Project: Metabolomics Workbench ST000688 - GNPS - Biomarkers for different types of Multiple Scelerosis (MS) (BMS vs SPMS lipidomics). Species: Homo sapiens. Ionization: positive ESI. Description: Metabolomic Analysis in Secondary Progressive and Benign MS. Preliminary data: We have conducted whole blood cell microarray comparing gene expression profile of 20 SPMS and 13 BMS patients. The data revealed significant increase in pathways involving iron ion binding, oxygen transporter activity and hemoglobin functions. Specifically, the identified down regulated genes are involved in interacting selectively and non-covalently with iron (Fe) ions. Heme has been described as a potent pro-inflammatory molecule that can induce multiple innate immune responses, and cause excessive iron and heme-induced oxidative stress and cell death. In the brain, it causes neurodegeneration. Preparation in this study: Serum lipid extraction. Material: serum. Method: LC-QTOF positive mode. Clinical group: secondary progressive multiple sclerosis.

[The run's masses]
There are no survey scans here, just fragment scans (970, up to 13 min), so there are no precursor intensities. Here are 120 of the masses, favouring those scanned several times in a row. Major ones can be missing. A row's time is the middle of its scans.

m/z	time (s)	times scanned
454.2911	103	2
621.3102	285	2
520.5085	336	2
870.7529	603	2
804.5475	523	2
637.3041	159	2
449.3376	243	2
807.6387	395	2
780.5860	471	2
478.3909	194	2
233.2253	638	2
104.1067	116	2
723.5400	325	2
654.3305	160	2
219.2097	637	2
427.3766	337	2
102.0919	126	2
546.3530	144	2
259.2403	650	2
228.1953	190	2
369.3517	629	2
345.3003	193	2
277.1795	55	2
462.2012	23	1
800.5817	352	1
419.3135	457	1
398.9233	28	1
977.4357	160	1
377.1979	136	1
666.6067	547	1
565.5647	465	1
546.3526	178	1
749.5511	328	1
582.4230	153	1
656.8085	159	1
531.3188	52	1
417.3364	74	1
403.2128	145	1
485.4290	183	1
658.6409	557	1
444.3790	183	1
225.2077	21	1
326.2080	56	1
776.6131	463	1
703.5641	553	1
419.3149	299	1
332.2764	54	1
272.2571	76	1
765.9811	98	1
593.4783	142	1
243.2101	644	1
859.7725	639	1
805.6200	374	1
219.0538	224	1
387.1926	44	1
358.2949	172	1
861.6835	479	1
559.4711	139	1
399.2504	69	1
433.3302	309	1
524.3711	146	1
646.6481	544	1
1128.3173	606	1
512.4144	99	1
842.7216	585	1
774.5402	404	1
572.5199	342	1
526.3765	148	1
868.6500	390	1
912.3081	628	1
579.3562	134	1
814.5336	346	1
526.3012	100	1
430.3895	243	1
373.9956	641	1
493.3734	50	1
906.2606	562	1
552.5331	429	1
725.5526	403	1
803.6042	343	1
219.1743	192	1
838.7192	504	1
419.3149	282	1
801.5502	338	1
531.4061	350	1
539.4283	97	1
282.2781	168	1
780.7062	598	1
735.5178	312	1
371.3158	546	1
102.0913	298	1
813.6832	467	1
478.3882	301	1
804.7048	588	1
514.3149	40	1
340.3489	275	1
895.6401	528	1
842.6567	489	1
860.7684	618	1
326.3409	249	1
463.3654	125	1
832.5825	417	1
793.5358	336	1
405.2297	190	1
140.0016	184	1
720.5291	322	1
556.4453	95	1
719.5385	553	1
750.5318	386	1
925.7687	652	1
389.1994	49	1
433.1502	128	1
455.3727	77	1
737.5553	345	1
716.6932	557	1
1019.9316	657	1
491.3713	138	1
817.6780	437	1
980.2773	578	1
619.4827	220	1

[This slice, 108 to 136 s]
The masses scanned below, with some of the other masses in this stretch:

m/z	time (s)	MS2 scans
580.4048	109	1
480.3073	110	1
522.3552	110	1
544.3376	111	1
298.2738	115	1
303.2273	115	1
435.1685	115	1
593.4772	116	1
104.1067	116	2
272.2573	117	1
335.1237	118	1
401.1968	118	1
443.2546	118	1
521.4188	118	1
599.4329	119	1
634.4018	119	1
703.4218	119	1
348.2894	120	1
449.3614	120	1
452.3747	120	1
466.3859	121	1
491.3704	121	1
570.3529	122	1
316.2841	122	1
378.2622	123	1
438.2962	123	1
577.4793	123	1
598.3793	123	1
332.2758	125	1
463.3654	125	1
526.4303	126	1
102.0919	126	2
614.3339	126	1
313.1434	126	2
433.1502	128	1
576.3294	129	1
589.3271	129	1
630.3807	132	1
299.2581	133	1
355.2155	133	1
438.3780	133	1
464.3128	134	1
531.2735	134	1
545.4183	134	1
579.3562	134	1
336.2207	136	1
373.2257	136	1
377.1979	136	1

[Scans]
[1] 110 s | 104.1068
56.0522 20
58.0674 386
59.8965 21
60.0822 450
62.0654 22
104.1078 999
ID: Best ion formula, uncertain: C5H14NO+. A better scan would help confirm this.

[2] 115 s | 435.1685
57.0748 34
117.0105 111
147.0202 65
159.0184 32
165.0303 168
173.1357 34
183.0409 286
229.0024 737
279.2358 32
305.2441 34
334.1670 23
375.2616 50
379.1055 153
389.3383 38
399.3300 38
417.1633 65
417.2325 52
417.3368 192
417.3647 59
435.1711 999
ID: Peaks explained: 379.1055 C15H25O7P2+, 229.0024 C5H11O6P2+, 165.0303 C5H10O4P+. C19H33O7P2+; most likely C19H32O7P2 as [M+H]+. No structure assigned.
Possible structures for C19H32O7P2 [M+H]+ (probability):
  CC(C)(C)c1ccc(OP2OCC(CO)(COP(O)O)CO2)c(C(C)(C)C)c1 (in silico), p=17%
  something else, p=83%

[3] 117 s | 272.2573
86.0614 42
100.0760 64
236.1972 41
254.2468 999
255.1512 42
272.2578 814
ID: C16H34NO2+; most likely C16H33NO2 as [M+H]+. No structure assigned.
Possible structures for C16H33NO2 [M+H]+ (probability):
  CCCCCCCCCCCCN1CCOC(O)C1 (in silico), p=11%
  something else, p=89%

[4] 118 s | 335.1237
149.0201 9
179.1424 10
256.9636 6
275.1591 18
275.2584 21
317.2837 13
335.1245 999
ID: Composition C19H20NaO4+; not identified further. This ion alone may not settle the call.

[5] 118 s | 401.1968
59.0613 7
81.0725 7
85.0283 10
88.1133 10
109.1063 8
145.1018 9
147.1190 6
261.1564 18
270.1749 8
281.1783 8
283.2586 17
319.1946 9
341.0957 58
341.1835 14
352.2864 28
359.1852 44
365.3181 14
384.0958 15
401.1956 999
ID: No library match. No confident formula. Precursor loses C2H2O to 359.1852. By mass alone: 145.1018 C11H13+, 85.0283 C4H5O2+, 59.0613 C2H7N2+.

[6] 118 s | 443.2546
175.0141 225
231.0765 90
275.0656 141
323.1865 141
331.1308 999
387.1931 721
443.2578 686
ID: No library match. Tentative formulas, best first: C23H40O6P+ 0.69; C25H35N2O5+ 0.19. If right, neutral C23H39O6P, [M+H]+. Assuming C23H40O6P+: fragments: 387.1931 C19H32O6P+, 331.1308 C15H24O6P+, 231.0765 C10H16O4P+, 175.0141 C6H8O4P+. Precursor loses C4H8 to 387.1931.

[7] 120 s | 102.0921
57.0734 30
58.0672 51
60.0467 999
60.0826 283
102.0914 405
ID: Best ion formula, uncertain: C5H12NO+. Some main peaks are unassigned, so the spectrum may be mixed.

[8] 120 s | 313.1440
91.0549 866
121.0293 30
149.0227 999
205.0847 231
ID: [M+H]+ of C19H20O4; a weak lead is Benzyl butyl phthalate, CCCCOC(=O)c1ccccc1C(=O)OCc1ccccc1 or something close to it. Class: Benzene and substituted derivatives.

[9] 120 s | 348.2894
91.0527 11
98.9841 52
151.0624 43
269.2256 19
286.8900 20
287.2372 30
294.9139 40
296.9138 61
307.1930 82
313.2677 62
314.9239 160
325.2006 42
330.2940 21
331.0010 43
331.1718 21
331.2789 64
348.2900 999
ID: Fragment formulas: 287.2372 C20H31O+, 269.2256 C20H29+. Best ion formula, uncertain: C22H38NO2+.

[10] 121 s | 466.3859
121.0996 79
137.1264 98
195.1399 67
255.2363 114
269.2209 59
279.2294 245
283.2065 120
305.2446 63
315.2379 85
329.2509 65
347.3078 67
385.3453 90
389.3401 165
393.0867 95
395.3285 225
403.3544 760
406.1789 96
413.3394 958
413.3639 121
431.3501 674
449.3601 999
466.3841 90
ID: Tentatively the lipid FA 28:4;O2 (C28H48O4, [M+NH4]+).

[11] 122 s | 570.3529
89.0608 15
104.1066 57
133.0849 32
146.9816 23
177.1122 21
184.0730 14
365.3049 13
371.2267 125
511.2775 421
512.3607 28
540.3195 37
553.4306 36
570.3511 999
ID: Fragments: 511.2775 C25H45NaO7P+, 146.9816 C2H5NaO4P+, 104.1066 C5H14NO+. C28H54NNaO7P+; most likely C28H54NO7P as [M+Na]+. No structure assigned. Class: Glycerophospholipids.

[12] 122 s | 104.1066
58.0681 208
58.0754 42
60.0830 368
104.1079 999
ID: Composition C5H14NO+; not identified further.

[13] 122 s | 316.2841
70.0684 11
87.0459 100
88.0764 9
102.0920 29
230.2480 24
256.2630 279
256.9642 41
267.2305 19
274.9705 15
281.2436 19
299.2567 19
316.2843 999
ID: Fragments: 256.2630 C16H34NO+, 230.2480 C14H32NO+, 102.0920 C5H12NO+. Composition C18H38NO3+; not identified further.
Possible structures for C18H37NO3 [M+H]+ (probability):
  2-[dodecyl(2-hydroxyethyl)amino]ethyl acetate, CCCCCCCCCCCCN(CCO)CCOC(C)=O, p=26%
  something else, p=74%

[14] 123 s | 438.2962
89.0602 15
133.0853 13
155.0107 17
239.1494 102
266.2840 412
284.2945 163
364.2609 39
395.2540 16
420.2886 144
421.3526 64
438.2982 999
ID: Neutral losses: H2O (water) to 420.2886. Level 3: C21H44NO6P | [M+H]+ | LPE O-16:1 or isomer. Belongs to ether lysophosphatidylethanolamine.

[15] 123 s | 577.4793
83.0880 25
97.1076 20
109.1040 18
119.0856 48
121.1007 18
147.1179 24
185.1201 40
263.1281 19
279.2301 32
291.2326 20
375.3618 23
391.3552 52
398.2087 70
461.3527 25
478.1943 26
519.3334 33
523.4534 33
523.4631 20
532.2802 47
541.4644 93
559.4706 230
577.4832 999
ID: Fragments: 559.4706 C36H63O4+, 541.4644 C36H61O3+, 391.3552 C26H47O2+. Best ion formula, uncertain: C36H65O5+.

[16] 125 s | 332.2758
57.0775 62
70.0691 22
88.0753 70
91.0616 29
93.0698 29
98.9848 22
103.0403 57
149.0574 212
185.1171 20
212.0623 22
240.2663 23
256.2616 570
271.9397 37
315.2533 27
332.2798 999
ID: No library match. No confident formula. By mass alone: 93.0698 C7H9+, 88.0753 C4H10NO+.

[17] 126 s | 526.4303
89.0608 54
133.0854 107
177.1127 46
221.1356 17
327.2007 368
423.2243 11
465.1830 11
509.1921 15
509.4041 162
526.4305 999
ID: Fragment formulas: 509.4041 C27H57O8+, 327.2007 C14H31O8+. C27H60NO8+; most likely C27H56O8 as [M+NH4]+. No structure assigned. Class: Organooxygen compounds.

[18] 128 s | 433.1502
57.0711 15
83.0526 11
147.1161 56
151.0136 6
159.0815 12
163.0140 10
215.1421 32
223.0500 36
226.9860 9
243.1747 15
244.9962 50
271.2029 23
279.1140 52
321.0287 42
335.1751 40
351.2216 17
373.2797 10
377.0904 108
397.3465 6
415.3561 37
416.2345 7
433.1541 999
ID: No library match. No confident formula. Precursor loses H3PO4 to 335.1751. By mass alone: 147.1161 C11H15+.

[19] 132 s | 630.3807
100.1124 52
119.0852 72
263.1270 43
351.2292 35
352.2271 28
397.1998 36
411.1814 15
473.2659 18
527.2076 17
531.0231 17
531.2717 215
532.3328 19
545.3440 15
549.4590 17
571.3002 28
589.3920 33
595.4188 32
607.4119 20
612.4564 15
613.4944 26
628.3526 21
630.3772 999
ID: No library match. No confident formula. By mass alone: 119.0852 C9H11+, 100.1124 C6H14N+.

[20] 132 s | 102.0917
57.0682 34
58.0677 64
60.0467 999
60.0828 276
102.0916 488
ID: Best ion formula, uncertain: C5H12NO+.

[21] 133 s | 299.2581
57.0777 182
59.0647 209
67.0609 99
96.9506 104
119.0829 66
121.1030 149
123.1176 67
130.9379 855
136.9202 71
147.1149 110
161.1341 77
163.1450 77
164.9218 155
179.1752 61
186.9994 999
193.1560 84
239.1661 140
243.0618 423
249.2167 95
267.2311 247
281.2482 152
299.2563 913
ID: Composition C18H35O3+; not identified further. A better scan would help confirm this.

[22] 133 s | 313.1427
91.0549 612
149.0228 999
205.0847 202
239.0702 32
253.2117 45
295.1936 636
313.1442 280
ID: Fragment formulas: 149.0228 C8H5O3+, 91.0549 C7H7+. [M+H]+ of C19H20O4: Benzyl butyl phthalate, CCCCOC(=O)c1ccccc1C(=O)OCc1ccccc1, or an isomer much like it. Class: Benzene and substituted derivatives.

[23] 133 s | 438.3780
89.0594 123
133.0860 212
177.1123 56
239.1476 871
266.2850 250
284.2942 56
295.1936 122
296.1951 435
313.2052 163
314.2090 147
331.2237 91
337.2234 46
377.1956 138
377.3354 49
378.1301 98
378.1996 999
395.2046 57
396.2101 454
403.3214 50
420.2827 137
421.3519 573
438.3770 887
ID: Composition C23H52NO6+; not identified further. A better scan would help confirm this.

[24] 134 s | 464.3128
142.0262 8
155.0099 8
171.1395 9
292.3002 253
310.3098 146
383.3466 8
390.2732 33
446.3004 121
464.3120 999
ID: Assigned product ions: 446.3004 C23H45NO5P+, 310.3098 C20H40NO+, 292.3002 C20H38N+, 155.0099 C3H8O5P+. Level 3: C23H46NO6P | [M+H]+ | LPE O-18:2 or isomer. Double-bond position and branching are not determined. Belongs to ether lysophosphatidylethanolamine.

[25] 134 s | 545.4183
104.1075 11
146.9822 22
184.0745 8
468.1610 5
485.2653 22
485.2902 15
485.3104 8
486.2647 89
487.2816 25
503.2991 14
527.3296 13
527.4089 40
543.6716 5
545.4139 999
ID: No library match. No confident formula. Precursor loses H2O to 527.4089. By mass alone: 104.1075 C5H14NO+.

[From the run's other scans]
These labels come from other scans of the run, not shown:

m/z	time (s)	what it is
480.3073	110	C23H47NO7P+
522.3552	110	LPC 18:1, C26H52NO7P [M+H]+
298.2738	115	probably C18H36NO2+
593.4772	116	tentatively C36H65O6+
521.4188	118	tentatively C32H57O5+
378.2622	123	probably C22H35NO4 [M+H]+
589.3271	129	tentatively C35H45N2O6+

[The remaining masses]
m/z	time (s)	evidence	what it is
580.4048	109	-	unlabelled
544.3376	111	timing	probably [M+Na]+ of the molecule that gives 522.3552 (LPC 18:1)
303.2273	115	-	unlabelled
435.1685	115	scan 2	probably C19H32O7P2 [M+H]+
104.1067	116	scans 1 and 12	tentatively C5H14NO+
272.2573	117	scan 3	probably C16H33NO2 [M+H]+
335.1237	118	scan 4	probably C19H20NaO4+
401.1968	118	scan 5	unlabelled
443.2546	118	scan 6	unlabelled
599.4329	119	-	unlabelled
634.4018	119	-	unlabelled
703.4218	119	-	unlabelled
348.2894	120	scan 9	tentatively C22H38NO2+
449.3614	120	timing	probably [M+H]+ of the molecule that gives 466.3859 (tentatively FA 28:4;O2)
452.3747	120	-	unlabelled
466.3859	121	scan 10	tentatively FA 28:4;O2, C28H48O4 [M+NH4]+
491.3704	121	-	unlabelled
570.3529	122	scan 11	probably C28H54NO7P [M+Na]+
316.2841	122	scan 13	C18H38NO3+
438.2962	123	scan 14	tentatively LPE O-16:1 or an isomer, C21H44NO6P [M+H]+
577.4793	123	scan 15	tentatively C36H65O5+
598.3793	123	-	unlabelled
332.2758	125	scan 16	unlabelled
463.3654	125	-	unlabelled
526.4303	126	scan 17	probably C27H56O8 [M+NH4]+
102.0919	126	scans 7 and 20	tentatively C5H12NO+ (the spectrum may be mixed)
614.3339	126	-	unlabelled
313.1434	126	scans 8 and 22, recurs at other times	Benzyl butyl phthalate or an isomer, C19H20O4 [M+H]+, usually a lab contaminant (perhaps background, or a peak's tail)
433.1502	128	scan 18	unlabelled
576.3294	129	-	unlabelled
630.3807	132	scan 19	unlabelled
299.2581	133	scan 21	probably C18H35O3+
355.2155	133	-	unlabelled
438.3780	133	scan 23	probably C23H52NO6+
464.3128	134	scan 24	tentatively LPE O-18:2 or an isomer, C23H46NO6P [M+H]+
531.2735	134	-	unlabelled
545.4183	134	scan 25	unlabelled
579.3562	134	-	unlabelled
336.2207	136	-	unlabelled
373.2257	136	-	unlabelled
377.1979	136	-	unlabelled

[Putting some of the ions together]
- At 110 s, 2 masses probably come from one molecule, LPC 18:1 (C26H52NO7P): 522.3552 [M+H]+ and 544.3376 [M+Na]+.
- At 121 s, 2 masses probably come from one molecule, tentatively FA 28:4;O2 (C28H48O4): 466.3859 [M+NH4]+ and 449.3614 [M+H]+.